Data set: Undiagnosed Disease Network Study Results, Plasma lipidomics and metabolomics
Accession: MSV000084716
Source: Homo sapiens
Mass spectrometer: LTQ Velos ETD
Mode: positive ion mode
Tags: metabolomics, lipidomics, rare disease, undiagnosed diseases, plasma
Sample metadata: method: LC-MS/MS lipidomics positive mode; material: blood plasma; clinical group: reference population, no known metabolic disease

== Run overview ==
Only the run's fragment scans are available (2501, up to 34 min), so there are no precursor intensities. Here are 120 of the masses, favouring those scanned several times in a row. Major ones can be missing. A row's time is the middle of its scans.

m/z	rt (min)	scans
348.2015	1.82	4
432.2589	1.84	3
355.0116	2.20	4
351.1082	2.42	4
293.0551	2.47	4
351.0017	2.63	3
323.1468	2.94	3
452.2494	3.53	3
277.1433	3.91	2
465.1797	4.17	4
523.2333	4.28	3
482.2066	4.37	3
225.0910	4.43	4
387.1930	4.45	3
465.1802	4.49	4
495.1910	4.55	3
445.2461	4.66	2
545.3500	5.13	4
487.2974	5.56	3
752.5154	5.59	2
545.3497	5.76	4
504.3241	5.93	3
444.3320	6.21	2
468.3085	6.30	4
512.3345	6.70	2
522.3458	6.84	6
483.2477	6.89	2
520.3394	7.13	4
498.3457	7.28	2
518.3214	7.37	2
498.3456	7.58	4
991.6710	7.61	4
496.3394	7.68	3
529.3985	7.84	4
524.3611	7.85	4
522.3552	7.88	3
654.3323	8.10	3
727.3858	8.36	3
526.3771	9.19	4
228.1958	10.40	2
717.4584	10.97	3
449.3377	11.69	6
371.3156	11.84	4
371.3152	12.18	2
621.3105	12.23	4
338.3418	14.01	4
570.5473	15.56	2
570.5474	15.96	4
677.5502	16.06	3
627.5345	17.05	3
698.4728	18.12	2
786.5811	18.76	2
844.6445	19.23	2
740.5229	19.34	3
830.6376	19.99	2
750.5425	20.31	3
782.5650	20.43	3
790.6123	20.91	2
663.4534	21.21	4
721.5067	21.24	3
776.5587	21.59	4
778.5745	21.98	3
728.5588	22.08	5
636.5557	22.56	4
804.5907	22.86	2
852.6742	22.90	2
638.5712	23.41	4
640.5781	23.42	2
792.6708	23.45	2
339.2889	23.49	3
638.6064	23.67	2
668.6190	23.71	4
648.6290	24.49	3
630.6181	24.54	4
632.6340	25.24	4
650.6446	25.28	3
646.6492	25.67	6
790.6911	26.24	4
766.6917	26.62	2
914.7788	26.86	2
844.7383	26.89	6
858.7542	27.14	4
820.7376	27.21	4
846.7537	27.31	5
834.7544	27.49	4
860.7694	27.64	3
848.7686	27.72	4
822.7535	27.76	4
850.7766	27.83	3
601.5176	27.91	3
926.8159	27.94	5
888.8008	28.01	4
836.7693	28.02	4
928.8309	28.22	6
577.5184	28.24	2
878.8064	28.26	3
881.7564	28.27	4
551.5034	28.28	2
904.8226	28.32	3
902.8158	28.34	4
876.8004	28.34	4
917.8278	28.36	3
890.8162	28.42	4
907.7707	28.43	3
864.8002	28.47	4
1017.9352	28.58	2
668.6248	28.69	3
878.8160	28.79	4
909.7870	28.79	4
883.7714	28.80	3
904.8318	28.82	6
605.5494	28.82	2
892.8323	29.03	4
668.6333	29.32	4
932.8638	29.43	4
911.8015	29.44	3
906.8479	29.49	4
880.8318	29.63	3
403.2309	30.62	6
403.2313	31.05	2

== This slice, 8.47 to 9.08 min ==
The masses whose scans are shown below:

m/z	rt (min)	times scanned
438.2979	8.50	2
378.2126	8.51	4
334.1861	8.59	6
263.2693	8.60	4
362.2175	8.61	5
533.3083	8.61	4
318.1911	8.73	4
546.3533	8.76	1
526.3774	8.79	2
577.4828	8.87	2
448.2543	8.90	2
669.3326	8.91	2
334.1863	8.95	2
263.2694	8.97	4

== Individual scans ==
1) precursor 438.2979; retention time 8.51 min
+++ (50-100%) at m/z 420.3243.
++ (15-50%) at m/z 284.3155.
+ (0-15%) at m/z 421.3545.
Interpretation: The ion is C21H45NO6P+. This scan alone may not settle the call. Some main peaks are unassigned, so the spectrum may be mixed.

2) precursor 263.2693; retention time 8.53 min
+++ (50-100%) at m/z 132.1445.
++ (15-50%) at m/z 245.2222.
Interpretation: Best ion formula, uncertain: C14H35N2O2+. This scan alone may not settle the call. Some main peaks are unassigned, so the spectrum may be mixed.

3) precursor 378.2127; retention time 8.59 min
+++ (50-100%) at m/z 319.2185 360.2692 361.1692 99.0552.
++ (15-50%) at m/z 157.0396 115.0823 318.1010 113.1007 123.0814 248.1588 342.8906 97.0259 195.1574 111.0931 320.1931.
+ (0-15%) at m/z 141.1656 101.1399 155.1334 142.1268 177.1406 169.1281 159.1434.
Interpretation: Best ion formula, uncertain: C17H32NO8+. This scan alone may not settle the call.

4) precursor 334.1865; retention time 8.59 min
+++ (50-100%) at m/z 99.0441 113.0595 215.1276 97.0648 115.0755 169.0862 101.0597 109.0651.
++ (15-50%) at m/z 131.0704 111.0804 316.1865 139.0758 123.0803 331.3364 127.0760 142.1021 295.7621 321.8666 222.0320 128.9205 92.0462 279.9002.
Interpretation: Best ion formula, uncertain: C15H28NO7+. The call may need more than this one scan. Confidence 0.74.
Peak formulas, by exact mass:
215.1276 C11H19O4+ (loss of C4H9NO3)
169.0862 C9H13O3+ (loss of C6H15NO4)
139.0758 C8H11O2+ (loss of C7H17NO5)
131.0704 C6H11O3+
127.0760 C7H11O2+
123.0803 C8H11O+
115.0755 C6H11O2+
113.0595 C6H9O2+
111.0804 C7H11O+
109.0651 C7H9O+
101.0597 C5H9O2+
99.0441 C5H7O2+
97.0648 C6H9O+

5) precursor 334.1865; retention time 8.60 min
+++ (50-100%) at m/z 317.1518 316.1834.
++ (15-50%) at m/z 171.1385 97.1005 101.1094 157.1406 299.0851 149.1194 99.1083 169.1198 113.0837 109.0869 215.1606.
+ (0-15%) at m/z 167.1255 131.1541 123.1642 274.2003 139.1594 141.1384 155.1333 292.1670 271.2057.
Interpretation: Low-mass fragments fit 171.1385 C10H19O2+, 141.1384 C8H17N2+, 131.1541 C7H19N2+.

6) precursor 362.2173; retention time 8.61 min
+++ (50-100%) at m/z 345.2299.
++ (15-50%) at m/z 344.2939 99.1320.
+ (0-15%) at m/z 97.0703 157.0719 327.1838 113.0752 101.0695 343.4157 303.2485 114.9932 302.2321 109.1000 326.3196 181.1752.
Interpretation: The ion is C17H32NO7+. This scan alone may not settle the call.

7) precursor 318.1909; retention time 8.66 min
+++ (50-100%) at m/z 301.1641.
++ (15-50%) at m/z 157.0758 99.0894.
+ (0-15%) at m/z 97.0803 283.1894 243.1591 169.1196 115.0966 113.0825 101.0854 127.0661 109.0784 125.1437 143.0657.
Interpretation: Best ion formula, uncertain: C15H28NO6+. This scan alone may not settle the call. Confidence 0.79.
Peak formulas, by exact mass:
301.1641 C15H25O6+ (loss of NH3)
243.1591 C13H23O4+ (loss of C2H5NO2)

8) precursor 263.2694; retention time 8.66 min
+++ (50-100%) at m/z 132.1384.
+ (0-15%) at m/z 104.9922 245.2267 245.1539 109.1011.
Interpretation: Best ion formula, uncertain: C14H35N2O2+. Confidence 0.74.
Peak formulas, by exact mass:
132.1384 C7H18NO+ (loss of C7H17NO)
109.1011 C8H13+

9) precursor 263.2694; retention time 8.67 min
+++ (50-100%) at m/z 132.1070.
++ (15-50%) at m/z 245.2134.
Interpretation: Best ion formula, uncertain: C14H35N2O2+. This scan alone may not settle the call. Some main peaks are unassigned, so the spectrum may be mixed.

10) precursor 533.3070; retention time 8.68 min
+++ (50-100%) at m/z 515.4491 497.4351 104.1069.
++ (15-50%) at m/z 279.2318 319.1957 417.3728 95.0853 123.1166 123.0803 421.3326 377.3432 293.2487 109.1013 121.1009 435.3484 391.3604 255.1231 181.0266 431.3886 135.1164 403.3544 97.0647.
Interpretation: Best ion formula, uncertain: C28H46NaO8+. This scan alone may not settle the call.

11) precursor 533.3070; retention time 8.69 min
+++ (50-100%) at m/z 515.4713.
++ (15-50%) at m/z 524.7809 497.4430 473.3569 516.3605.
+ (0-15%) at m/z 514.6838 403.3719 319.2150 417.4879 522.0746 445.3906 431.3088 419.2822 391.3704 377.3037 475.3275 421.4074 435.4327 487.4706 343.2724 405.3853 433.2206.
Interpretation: Best ion formula, uncertain: C28H46NaO8+. This scan alone may not settle the call.

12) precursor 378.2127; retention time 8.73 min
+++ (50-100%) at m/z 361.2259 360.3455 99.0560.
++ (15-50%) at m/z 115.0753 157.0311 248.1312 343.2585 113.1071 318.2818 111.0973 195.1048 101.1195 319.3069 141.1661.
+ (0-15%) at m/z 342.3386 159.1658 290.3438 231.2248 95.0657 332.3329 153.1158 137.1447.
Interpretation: Best ion formula, uncertain: C17H32NO8+. This scan alone may not settle the call.

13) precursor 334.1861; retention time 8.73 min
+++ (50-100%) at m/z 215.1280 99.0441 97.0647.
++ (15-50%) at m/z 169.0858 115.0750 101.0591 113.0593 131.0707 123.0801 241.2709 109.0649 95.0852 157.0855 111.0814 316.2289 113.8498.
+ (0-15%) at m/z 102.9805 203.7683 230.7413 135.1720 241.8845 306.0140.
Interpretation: Best ion formula, uncertain: C15H28NO7+. The call may need more than this one scan. Confidence 0.80.
Peak formulas, by exact mass:
215.1280 C11H19O4+ (loss of C4H9NO3)
169.0858 C9H13O3+ (loss of C6H15NO4)
157.0855 C8H13O3+ (loss of C7H15NO4)
131.0707 C6H11O3+
123.0801 C8H11O+
115.0750 C6H11O2+
113.0593 C6H9O2+
111.0814 C7H11O+
109.0649 C7H9O+
101.0591 C5H9O2+
99.0441 C5H7O2+
97.0647 C6H9O+
95.0852 C7H11+

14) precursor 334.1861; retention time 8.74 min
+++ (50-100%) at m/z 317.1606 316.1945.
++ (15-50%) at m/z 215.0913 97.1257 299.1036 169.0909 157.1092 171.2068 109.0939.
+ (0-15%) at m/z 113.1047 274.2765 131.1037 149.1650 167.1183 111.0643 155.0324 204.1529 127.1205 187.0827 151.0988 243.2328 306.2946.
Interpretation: Losses from the precursor: NH3 to 317.1606. Low-mass fragments fit 167.1183 C9H15N2O+.

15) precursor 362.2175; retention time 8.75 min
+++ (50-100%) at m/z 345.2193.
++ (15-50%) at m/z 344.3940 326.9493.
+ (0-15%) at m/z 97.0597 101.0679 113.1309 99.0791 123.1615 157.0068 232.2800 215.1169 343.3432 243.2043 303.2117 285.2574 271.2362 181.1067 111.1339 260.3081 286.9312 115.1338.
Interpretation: The ion is C17H32NO7+. This scan alone may not settle the call.

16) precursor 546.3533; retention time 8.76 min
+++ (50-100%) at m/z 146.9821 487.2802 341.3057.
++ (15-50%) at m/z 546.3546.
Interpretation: Probably LPC 18:0, C26H54NO7P, as [M+Na]+. Confidence 0.74.
Peak formulas, by exact mass:
546.3546 C26H54NNaO7P+ precursor
487.2802 C23H45NaO7P+ (loss of C3H9N)
341.3057 C21H41O3+
146.9821 C2H5NaO4P+

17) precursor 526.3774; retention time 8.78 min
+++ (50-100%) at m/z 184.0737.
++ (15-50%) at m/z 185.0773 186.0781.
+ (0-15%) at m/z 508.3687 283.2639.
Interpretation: The ion is C26H55NO7P+. What was isolated is the M+2 isotope of that ion. Confidence 0.92.

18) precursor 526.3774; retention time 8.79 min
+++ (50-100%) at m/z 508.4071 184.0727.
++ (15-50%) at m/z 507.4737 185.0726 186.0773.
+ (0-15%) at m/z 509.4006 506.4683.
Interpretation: Best ion formula, uncertain: C26H55NO7P+. What was isolated is the M+2 isotope of that ion.

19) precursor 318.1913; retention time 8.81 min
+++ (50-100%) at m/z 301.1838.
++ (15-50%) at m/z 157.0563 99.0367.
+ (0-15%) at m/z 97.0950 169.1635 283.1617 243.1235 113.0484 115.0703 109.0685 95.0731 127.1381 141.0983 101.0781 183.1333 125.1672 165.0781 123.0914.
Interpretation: The ion is C15H28NO6+. This scan alone may not settle the call. Some main peaks are unassigned, so the spectrum may be mixed.

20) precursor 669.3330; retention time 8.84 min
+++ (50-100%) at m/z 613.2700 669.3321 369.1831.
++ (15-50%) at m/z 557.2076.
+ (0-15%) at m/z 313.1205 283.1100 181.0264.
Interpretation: Losses from the precursor: C4H8 to 613.2700. Candidate ion formulas, none certain: C41H50O6P+, score 0.09.

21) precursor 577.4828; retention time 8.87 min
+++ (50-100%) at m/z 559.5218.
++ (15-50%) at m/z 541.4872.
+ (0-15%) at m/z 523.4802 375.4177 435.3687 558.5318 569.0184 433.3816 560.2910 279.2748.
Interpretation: The ion is C36H65O5+. This scan alone may not settle the call.

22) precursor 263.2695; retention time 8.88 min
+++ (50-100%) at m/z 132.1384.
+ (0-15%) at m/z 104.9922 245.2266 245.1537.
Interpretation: Best ion formula, uncertain: C14H35N2O2+. Confidence 0.74.
Peak formulas, by exact mass:
132.1384 C7H18NO+ (loss of C7H17NO)

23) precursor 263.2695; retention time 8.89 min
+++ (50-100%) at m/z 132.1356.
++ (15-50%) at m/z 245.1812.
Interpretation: Best ion formula, uncertain: C14H35N2O2+. This scan alone may not settle the call. Some main peaks are unassigned, so the spectrum may be mixed.

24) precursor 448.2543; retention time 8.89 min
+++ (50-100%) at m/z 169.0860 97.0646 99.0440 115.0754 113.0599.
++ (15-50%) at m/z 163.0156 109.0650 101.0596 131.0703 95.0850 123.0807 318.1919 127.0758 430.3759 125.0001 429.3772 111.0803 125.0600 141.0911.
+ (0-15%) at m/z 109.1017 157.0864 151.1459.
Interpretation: Best ion formula, uncertain: C21H38NO9+. Confidence 0.59.
Peak formulas, by exact mass:
318.1919 C15H28NO6+ (loss of C6H10O3)
169.0860 C9H13O3+
157.0864 C8H13O3+
141.0911 C8H13O2+
131.0703 C6H11O3+
127.0758 C7H11O2+
125.0600 C7H9O2+
123.0807 C8H11O+
115.0754 C6H11O2+
113.0599 C6H9O2+
111.0803 C7H11O+
109.1017 C8H13+
109.0650 C7H9O+
101.0596 C5H9O2+
99.0440 C5H7O2+
97.0646 C6H9O+
95.0850 C7H11+

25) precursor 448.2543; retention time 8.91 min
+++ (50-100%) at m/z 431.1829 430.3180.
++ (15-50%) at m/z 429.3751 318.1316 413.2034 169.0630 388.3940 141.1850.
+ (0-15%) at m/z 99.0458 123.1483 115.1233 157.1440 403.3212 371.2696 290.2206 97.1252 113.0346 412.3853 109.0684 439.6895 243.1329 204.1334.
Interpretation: Low-mass fragments fit 115.1233 C6H15N2+, 113.0346 C4H5N2O2+.

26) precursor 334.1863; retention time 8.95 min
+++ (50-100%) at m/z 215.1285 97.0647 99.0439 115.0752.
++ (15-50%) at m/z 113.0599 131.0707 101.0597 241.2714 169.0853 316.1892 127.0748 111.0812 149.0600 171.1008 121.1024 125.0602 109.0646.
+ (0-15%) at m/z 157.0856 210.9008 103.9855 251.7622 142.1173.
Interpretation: Best ion formula, uncertain: C15H28NO7+. The call may need more than this one scan. Confidence 0.80.
Peak formulas, by exact mass:
215.1285 C11H19O4+ (loss of C4H9NO3)
171.1008 C9H15O3+ (loss of C6H13NO4)
169.0853 C9H13O3+ (loss of C6H15NO4)
157.0856 C8H13O3+ (loss of C7H15NO4)
149.0600 C9H9O2+
131.0707 C6H11O3+
127.0748 C7H11O2+
125.0602 C7H9O2+
115.0752 C6H11O2+
113.0599 C6H9O2+
111.0812 C7H11O+
109.0646 C7H9O+
101.0597 C5H9O2+
99.0439 C5H7O2+
97.0647 C6H9O+

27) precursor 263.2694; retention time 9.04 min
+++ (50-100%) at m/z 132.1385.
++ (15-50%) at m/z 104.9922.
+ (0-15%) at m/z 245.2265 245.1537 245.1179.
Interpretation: Best ion formula, uncertain: C14H35N2O2+. Confidence 0.74.
Peak formulas, by exact mass:
132.1385 C7H18NO+ (loss of C7H17NO)

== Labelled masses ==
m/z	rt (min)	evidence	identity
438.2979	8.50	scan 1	probably C21H45NO6P+ (the spectrum may be mixed)
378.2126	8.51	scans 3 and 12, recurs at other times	tentatively C17H32NO8+ (perhaps background, or a peak's tail)
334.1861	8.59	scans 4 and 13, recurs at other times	tentatively C15H28NO7+ (perhaps background, or a peak's tail)
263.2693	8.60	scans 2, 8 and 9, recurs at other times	tentatively C14H35N2O2+ (the spectrum may be mixed) (perhaps background, or a peak's tail)
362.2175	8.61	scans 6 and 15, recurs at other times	probably C17H32NO7+ (perhaps background, or a peak's tail)
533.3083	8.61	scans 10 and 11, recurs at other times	tentatively C28H46NaO8+ (perhaps background, or a peak's tail)
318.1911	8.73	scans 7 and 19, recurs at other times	tentatively C15H28NO6+ (perhaps background, or a peak's tail)
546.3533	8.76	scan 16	likely LPC 18:0, C26H54NO7P [M+Na]+
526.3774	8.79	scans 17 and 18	perhaps an isotope peak of C26H55NO7P+
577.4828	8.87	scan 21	probably C36H65O5+
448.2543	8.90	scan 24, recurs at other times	tentatively C21H38NO9+ (perhaps background, or a peak's tail)
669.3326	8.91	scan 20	unassigned
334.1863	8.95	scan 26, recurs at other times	tentatively C15H28NO7+ (perhaps background, or a peak's tail)
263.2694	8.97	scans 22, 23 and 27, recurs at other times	tentatively C14H35N2O2+ (perhaps background, or a peak's tail)